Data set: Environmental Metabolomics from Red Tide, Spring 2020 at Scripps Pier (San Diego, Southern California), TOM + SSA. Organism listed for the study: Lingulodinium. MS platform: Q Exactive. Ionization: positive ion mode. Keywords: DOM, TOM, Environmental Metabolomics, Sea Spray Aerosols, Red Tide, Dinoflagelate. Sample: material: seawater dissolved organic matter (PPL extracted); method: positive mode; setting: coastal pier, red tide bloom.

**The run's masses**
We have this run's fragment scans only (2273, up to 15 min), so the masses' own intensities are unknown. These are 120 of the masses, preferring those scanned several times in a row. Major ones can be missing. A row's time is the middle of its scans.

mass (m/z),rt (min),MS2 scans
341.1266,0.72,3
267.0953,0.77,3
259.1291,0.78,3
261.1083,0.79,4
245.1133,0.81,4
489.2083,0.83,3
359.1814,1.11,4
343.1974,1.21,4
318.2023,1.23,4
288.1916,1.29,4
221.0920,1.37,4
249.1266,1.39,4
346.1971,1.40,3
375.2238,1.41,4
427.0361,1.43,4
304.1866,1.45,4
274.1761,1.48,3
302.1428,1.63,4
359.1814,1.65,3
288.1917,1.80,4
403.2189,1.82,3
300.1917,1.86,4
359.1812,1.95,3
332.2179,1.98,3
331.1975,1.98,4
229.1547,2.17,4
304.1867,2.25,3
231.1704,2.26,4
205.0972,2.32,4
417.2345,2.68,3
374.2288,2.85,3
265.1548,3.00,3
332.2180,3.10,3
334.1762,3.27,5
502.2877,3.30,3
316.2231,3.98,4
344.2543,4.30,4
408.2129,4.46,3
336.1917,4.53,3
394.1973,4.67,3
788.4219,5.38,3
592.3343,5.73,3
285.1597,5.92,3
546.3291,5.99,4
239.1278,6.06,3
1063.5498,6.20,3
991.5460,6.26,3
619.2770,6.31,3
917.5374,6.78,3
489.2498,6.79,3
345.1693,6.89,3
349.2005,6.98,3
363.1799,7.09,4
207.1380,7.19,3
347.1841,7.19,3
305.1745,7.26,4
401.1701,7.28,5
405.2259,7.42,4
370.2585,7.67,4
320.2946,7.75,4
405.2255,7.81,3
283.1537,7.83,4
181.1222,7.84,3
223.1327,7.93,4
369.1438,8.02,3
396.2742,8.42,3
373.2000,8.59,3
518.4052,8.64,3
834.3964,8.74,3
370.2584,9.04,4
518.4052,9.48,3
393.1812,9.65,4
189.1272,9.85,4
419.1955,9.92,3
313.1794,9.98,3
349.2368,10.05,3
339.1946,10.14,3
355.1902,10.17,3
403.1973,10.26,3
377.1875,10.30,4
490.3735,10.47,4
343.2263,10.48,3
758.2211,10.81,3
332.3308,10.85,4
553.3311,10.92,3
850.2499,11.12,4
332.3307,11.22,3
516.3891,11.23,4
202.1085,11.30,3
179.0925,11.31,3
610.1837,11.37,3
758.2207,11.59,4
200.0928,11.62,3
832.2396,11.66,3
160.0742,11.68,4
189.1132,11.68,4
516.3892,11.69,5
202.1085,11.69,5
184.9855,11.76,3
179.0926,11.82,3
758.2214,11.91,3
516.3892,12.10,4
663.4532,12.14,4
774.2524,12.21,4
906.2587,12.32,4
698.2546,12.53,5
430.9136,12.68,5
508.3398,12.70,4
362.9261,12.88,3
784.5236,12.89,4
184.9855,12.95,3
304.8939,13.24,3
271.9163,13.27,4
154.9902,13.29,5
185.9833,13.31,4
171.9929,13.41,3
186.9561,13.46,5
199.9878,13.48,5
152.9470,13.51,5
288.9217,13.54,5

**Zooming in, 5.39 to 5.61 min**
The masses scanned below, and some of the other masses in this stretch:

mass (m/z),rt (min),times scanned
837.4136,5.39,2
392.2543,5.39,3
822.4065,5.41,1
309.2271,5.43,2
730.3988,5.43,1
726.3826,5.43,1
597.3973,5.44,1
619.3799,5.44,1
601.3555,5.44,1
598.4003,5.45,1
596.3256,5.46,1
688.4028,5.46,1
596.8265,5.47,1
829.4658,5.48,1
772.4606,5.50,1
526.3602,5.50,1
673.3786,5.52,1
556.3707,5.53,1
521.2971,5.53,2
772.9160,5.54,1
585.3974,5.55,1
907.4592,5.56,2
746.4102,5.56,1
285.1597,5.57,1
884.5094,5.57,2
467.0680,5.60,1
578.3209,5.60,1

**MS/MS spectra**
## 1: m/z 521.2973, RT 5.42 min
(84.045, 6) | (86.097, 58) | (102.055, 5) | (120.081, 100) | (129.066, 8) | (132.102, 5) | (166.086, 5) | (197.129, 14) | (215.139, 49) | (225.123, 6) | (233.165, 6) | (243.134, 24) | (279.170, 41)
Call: Ion formula C26H41N4O7+; adduct and structure open.
Assigned peaks:
  279.170: C15H23N2O3+
  243.134: C11H19N2O4+
  233.165: C14H21N2O+
  225.123: C11H17N2O3+
  215.139: C10H19N2O3+
  197.129: C10H17N2O2+
  166.086: C9H12NO2+
  132.102: C6H14NO2+
  129.066: C5H9N2O2+
  102.055: C4H8NO2+
  86.097: C5H12N+
  84.045: C4H6NO+

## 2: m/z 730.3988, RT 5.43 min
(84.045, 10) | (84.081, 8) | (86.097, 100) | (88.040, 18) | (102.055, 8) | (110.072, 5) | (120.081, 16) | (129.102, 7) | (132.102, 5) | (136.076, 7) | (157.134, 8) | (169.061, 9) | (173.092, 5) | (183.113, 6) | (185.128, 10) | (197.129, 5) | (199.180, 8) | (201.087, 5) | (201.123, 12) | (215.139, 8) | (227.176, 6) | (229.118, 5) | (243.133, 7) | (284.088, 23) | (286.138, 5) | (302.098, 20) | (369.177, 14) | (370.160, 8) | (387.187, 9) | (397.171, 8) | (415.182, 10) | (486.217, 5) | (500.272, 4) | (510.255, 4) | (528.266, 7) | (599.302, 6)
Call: Fragments with one fitting formula: 169.061 C7H9N2O3+, 157.134 C8H17N2O+, 136.076 C8H10NO+, 132.102 C6H14NO2+, 102.055 C4H8NO2+, 88.040 C3H6NO2+, 86.097 C5H12N+, 84.081 C5H10N+, 84.045 C4H6NO+. Possible markers: 86.097 (leucine or isoleucine immonium). Formula: undetermined. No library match.

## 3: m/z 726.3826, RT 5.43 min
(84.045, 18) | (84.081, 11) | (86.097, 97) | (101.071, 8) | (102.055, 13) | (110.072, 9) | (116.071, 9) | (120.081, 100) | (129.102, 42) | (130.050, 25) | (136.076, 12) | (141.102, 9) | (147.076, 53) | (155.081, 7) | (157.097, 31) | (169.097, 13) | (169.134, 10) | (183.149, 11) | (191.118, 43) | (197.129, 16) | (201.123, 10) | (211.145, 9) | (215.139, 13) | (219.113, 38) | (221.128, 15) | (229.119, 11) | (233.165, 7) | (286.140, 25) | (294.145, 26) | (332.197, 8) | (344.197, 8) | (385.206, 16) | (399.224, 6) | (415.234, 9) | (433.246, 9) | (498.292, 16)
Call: Fragments with one fitting formula: 169.134 C9H17N2O+, 169.097 C8H13N2O2+, 157.097 C7H13N2O2+, 147.076 C5H11N2O3+, 141.102 C7H13N2O+, 136.076 C8H10NO+, 130.050 C5H8NO3+, 116.071 C5H10NO2+, 110.072 C5H8N3+, 102.055 C4H8NO2+, 101.071 C4H9N2O+, 86.097 C5H12N+, 84.081 C5H10N+, 84.045 C4H6NO+. Possible markers: 86.097 (leucine or isoleucine immonium), 84.045 (glutamate or glutamine fragment). Formula: undetermined. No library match.

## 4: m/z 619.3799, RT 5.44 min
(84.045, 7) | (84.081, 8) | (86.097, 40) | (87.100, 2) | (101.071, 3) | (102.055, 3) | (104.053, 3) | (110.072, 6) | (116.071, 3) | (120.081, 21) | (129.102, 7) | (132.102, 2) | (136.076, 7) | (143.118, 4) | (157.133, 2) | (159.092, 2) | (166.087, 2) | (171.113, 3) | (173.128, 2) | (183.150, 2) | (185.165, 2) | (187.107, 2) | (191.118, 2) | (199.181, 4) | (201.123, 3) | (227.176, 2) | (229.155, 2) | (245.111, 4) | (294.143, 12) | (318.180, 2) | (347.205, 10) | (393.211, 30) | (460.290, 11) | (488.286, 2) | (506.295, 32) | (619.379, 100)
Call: C29H52N6NaO7+; most likely C29H52N6O7 as [M+Na]+. No structure assigned. This ion alone may not settle the call.
Assigned peaks:
  619.379: C29H52N6NaO7+ (precursor)
  506.295: C23H41N5NaO6+
  488.286: C23H39N5NaO5+
  460.290: C22H39N5NaO4+
  294.143: C12H21N3NaO4+
  245.111: C8H18N2NaO5+
  229.155: C11H21N2O3+
  227.176: C12H23N2O2+
  201.123: C9H17N2O3+
  199.181: C11H23N2O+
  191.118: C11H15N2O+
  187.107: C8H15N2O3+
  185.165: C10H21N2O+
  183.150: C10H19N2O+
  173.128: C8H17N2O2+
  171.113: C8H15N2O2+
  166.087: C9H12NO2+
  159.092: C10H11N2+
  157.133: C8H17N2O+
  143.118: C7H15N2O+
  136.076: C8H10NO+
  132.102: C6H14NO2+
  116.071: C5H10NO2+
  110.072: C5H8N3+
  102.055: C4H8NO2+
  101.071: C4H9N2O+
  86.097: C5H12N+
  84.081: C5H10N+
  84.045: C4H6NO+

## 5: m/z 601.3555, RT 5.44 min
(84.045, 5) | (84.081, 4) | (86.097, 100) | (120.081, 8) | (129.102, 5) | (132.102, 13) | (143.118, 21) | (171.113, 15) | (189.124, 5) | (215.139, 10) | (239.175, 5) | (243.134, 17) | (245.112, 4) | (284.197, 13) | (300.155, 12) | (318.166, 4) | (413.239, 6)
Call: C27H49N6O9+; most likely C27H48N6O9 as [M+H]+. No structure assigned. Likely class: Carboxylic acids and derivatives.
Assigned peaks:
  413.239: C19H33N4O6+
  318.166: C13H24N3O6+
  300.155: C13H22N3O5+
  284.197: C14H26N3O3+
  243.134: C11H19N2O4+
  239.175: C13H23N2O2+
  215.139: C10H19N2O3+
  189.124: C8H17N2O3+
  171.113: C8H15N2O2+
  143.118: C7H15N2O+
  132.102: C6H14NO2+
  86.097: C5H12N+
  84.081: C5H10N+
  84.045: C4H6NO+

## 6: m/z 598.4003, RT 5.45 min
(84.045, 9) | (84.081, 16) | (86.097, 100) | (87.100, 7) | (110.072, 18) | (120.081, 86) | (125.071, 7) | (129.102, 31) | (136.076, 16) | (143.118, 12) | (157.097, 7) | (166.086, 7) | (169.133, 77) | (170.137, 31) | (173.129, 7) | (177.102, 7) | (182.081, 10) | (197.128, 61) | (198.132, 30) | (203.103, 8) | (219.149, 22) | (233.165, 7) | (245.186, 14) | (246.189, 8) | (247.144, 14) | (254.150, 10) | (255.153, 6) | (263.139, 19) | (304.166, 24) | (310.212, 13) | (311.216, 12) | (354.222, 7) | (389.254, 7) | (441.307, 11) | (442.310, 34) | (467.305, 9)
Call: C29H53N6O7+; most likely C29H52N6O7 as [M+H]+. No structure assigned. What was isolated is the M+1 isotope of that ion.

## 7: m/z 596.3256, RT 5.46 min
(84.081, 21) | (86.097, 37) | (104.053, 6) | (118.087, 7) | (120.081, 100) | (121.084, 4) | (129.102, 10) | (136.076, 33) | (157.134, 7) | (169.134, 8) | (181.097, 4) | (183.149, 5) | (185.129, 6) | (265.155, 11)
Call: Fragments with one fitting formula: 169.134 C9H17N2O+, 157.134 C8H17N2O+, 136.076 C8H10NO+, 118.087 C5H12NO2+, 86.097 C5H12N+, 84.081 C5H10N+. Possible markers: 136.076 (tyrosine immonium), 86.097 (leucine or isoleucine immonium), 84.081 (lysine or pipecolate immonium). Formula: undetermined. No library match.

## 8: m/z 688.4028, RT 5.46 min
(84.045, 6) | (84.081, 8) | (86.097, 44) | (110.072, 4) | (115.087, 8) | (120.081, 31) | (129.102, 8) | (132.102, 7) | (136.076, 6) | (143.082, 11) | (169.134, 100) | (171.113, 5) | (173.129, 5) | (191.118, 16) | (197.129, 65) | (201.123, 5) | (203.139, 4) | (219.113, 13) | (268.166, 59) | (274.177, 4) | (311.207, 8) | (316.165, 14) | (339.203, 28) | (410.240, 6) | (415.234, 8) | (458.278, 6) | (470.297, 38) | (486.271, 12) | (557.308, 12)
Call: C34H54N7O8+; most likely C34H53N7O8 as [M+H]+. No structure assigned. Likely class: Polypeptides.
Assigned peaks:
  557.308: C28H41N6O6+
  486.271: C25H36N5O5+
  470.297: C22H40N5O6+
  458.278: C24H36N5O4+
  410.240: C19H32N5O5+
  316.165: C17H22N3O3+
  274.177: C12H24N3O4+
  268.166: C13H22N3O3+
  219.113: C12H15N2O2+
  203.139: C9H19N2O3+
  201.123: C9H17N2O3+
  197.129: C10H17N2O2+
  191.118: C11H15N2O+
  173.129: C8H17N2O2+
  171.113: C8H15N2O2+
  169.134: C9H17N2O+
  143.082: C6H11N2O2+
  136.076: C8H10NO+
  132.102: C6H14NO2+
  115.087: C5H11N2O+
  110.072: C5H8N3+
  86.097: C5H12N+
  84.081: C5H10N+
  84.045: C4H6NO+

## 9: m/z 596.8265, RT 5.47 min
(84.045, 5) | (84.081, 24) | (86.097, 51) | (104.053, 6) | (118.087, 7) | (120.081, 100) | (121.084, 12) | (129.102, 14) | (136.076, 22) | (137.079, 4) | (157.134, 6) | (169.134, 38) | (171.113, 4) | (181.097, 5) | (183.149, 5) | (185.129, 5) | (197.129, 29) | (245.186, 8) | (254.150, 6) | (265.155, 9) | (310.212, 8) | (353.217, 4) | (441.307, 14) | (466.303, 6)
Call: Fragments with one fitting formula: 169.134 C9H17N2O+, 157.134 C8H17N2O+, 136.076 C8H10NO+, 118.087 C5H12NO2+, 86.097 C5H12N+, 84.081 C5H10N+, 84.045 C4H6NO+. Possible markers: 136.076 (tyrosine immonium), 86.097 (leucine or isoleucine immonium), 84.081 (lysine or pipecolate immonium). Formula: undetermined. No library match.

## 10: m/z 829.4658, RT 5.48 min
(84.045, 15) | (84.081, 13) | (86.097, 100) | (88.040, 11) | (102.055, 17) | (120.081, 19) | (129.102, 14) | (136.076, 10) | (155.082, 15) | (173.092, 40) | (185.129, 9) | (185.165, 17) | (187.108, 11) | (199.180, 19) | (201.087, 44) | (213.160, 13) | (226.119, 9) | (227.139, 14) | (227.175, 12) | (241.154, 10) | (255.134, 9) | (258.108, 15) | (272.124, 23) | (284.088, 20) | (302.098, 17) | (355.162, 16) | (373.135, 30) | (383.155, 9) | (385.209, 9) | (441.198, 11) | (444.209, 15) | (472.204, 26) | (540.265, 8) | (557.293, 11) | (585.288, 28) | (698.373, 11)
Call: C37H65N8O13+; most likely C37H64N8O13 as [M+H]+. No structure assigned.
Assigned peaks:
  698.373: C31H52N7O11+
  585.288: C25H41N6O10+
  302.098: C11H16N3O7+
  284.088: C11H14N3O6+
  272.124: C11H18N3O5+
  258.108: C10H16N3O5+
  255.134: C12H19N2O4+
  241.154: C12H21N2O3+
  227.139: C11H19N2O3+
  226.119: C10H16N3O3+
  213.160: C11H21N2O2+
  201.087: C8H13N2O4+
  199.180: C11H23N2O+
  187.108: C8H15N2O3+
  185.165: C10H21N2O+
  185.129: C9H17N2O2+
  173.092: C7H13N2O3+
  155.082: C7H11N2O2+
  136.076: C8H10NO+
  102.055: C4H8NO2+
  88.040: C3H6NO2+
  86.097: C5H12N+
  84.081: C5H10N+
  84.045: C4H6NO+

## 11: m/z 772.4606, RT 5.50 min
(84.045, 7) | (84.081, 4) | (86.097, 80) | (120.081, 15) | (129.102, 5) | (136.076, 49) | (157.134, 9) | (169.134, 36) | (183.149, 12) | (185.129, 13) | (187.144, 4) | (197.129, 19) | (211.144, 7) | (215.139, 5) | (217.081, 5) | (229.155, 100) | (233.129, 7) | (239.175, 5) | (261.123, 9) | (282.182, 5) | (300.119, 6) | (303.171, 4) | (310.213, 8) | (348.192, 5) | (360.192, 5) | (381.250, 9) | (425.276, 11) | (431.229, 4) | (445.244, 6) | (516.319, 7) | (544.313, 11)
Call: Ion formula probably C39H62N7O9+.
Assigned peaks:
  544.313: C28H42N5O6+
  360.192: C19H26N3O4+
  348.192: C18H26N3O4+
  310.213: C16H28N3O3+
  303.171: C17H23N2O3+
  300.119: C12H18N3O6+
  282.182: C14H24N3O3+
  261.123: C14H17N2O3+
  239.175: C13H23N2O2+
  233.129: C13H17N2O2+
  229.155: C11H21N2O3+
  217.081: C8H13N2O5+
  215.139: C10H19N2O3+
  211.144: C11H19N2O2+
  197.129: C10H17N2O2+
  187.144: C9H19N2O2+
  185.129: C9H17N2O2+
  183.149: C10H19N2O+
  169.134: C9H17N2O+
  157.134: C8H17N2O+
  136.076: C8H10NO+
  86.097: C5H12N+
  84.081: C5H10N+
  84.045: C4H6NO+

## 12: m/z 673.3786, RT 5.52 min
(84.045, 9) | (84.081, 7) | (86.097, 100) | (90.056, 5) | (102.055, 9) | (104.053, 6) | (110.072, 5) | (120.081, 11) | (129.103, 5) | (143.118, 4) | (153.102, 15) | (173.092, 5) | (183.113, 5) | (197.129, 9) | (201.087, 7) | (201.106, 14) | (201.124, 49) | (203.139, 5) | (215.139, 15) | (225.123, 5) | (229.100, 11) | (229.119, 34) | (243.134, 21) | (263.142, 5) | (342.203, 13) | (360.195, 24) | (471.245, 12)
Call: Fragments with one fitting formula: 173.092 C7H13N2O3+, 153.102 C8H13N2O+, 102.055 C4H8NO2+, 86.097 C5H12N+, 84.081 C5H10N+, 84.045 C4H6NO+. Possible markers: 86.097 (leucine or isoleucine immonium). Formula: undetermined. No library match.

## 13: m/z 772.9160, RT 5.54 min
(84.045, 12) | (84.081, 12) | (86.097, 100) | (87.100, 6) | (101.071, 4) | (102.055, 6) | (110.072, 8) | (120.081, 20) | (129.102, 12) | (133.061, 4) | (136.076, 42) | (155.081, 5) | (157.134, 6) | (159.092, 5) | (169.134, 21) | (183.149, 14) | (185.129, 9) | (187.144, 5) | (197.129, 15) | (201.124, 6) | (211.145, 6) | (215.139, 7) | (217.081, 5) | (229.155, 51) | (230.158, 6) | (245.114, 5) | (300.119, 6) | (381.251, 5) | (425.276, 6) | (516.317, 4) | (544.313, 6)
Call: Fragments with one fitting formula: 169.134 C9H17N2O+, 157.134 C8H17N2O+, 136.076 C8H10NO+, 110.072 C5H8N3+, 102.055 C4H8NO2+, 86.097 C5H12N+, 84.081 C5H10N+, 84.045 C4H6NO+. Possible markers: 136.076 (tyrosine immonium), 86.097 (leucine or isoleucine immonium). Formula: undetermined. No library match.

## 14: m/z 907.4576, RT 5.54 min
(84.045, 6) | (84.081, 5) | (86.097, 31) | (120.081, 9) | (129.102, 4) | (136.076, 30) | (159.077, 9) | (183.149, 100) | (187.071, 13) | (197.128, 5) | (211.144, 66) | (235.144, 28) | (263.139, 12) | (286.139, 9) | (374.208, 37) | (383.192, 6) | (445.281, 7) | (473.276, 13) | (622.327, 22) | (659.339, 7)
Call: Fragments with one fitting formula: 159.077 C6H11N2O3+, 136.076 C8H10NO+, 86.097 C5H12N+, 84.081 C5H10N+, 84.045 C4H6NO+. Possible markers: 136.076 (tyrosine immonium), 86.097 (leucine or isoleucine immonium). Formula: undetermined. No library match.

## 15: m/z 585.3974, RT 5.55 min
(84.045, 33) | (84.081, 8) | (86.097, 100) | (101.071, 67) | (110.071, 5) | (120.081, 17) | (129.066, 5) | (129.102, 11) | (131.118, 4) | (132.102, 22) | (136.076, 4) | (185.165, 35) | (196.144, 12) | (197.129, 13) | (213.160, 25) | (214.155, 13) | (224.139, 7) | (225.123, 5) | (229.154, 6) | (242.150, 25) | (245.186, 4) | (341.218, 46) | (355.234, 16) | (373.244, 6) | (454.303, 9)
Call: Tentatively CC(C)CC(N)C(=O)NC(C(=O)NC(CCC(N)=O)C(=O)NC(CC(C)C)C(=O)NC(CC(C)C)C(=O)O)C(C)C or a related isomer (C28H52N6O7, [M+H]+). Likely class: Carboxylic acids and derivatives.
Assigned peaks:
  454.303: C22H40N5O5+
  373.244: C17H33N4O5+
  355.234: C17H31N4O4+
  341.218: C16H29N4O4+
  245.186: C12H25N2O3+
  242.150: C11H20N3O3+
  229.154: C11H21N2O3+
  225.123: C11H17N2O3+
  224.139: C11H18N3O2+
  214.155: C10H20N3O2+
  213.160: C11H21N2O2+
  197.129: C10H17N2O2+
  196.144: C10H18N3O+
  185.165: C10H21N2O+
  136.076: C8H10NO+
  132.102: C6H14NO2+
  131.118: C6H15N2O+
  129.066: C5H9N2O2+
  110.071: C5H8N3+
  101.071: C4H9N2O+
  86.097: C5H12N+
  84.081: C5H10N+
  84.045: C4H6NO+

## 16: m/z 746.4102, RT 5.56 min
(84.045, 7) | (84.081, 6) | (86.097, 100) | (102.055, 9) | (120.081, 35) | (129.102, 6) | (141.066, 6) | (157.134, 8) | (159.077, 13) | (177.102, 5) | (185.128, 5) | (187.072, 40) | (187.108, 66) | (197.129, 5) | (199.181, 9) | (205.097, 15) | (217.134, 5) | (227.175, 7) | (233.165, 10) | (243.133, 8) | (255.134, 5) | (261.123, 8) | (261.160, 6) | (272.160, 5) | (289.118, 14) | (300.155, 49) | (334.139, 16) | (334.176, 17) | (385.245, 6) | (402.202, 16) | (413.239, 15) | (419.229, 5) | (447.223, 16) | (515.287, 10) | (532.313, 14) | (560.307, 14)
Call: Fragments with one fitting formula: 159.077 C6H11N2O3+, 157.134 C8H17N2O+, 141.066 C6H9N2O2+, 102.055 C4H8NO2+, 86.097 C5H12N+, 84.081 C5H10N+, 84.045 C4H6NO+. Possible markers: 86.097 (leucine or isoleucine immonium). Formula: undetermined. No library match.

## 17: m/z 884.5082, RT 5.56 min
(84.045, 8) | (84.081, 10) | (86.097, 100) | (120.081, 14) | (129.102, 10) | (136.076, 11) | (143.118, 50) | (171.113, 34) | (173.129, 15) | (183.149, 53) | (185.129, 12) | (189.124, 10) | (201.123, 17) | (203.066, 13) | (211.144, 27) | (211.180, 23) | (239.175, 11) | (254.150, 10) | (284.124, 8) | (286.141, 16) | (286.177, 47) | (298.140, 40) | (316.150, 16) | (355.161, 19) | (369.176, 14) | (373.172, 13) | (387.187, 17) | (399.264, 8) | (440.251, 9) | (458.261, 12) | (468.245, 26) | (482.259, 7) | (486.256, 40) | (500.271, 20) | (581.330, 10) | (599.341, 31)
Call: Fragments with one fitting formula: 173.129 C8H17N2O2+, 171.113 C8H15N2O2+, 143.118 C7H15N2O+, 136.076 C8H10NO+, 86.097 C5H12N+, 84.081 C5H10N+, 84.045 C4H6NO+. Possible markers: 86.097 (leucine or isoleucine immonium). Formula: undetermined. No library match.

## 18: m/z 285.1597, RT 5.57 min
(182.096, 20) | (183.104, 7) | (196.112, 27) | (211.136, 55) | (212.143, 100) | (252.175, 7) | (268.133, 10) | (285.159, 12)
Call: C17H21N2O2+; most likely C17H20N2O2 as [M+H]+. No structure assigned.
Structure candidates for C17H20N2O2 [M+H]+, most likely first:
  O=C(O)C1Cc2c([nH]c3ccccc23)C2(CCCCC2)N1 0.20
  Penipaline A, CC(C)=CCc1cccc2c3c([nH]c12)CNC(C(=O)O)C3 0.04
  other 0.76
Assigned peaks:
  285.159: C17H21N2O2+ (precursor)
  268.133: C17H18NO2+ loss of NH3
  212.143: C15H18N+ loss of C2H3NO2
  211.136: C15H17N+•
  196.112: C14H14N+ loss of C3H7NO2
  182.096: C13H12N+

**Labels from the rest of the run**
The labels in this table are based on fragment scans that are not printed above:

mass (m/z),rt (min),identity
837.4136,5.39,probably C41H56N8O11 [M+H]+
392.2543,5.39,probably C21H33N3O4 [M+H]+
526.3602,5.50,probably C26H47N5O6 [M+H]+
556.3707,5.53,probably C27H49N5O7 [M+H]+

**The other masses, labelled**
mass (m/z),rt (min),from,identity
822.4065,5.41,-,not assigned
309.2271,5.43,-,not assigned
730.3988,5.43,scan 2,not assigned
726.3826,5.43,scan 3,not assigned
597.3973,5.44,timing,probably [M+H]+ of the molecule that gives 619.3799 (C29H52N6O7)
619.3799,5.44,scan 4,probably C29H52N6O7 [M+Na]+
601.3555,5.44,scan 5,probably C27H48N6O9 [M+H]+
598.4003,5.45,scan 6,perhaps an isotope peak of C29H53N6O7+
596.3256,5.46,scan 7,not assigned
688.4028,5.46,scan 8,probably C34H53N7O8 [M+H]+
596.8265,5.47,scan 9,not assigned
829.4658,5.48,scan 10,probably C37H64N8O13 [M+H]+
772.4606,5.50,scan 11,tentatively C39H62N7O9+
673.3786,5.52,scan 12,not assigned
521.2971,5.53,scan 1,C26H41N4O7+
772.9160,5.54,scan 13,not assigned
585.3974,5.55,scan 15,"tentatively CC(C)CC(N)C(=O)NC(C(=O)NC(CCC(N)=O)C(=O)NC(CC(C)C)C(=O)NC(CC(C)C)C(=O)O)C(C)C or an isomer, C28H52N6O7 [M+H]+"
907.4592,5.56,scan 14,not assigned
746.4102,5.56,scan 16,not assigned
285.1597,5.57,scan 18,probably C17H20N2O2 [M+H]+
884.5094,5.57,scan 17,not assigned
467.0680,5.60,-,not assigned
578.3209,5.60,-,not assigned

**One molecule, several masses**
- At 5.44 min, 2 masses probably come from one molecule, C29H52N6O7: 619.3799 [M+Na]+ and 597.3973 [M+H]+.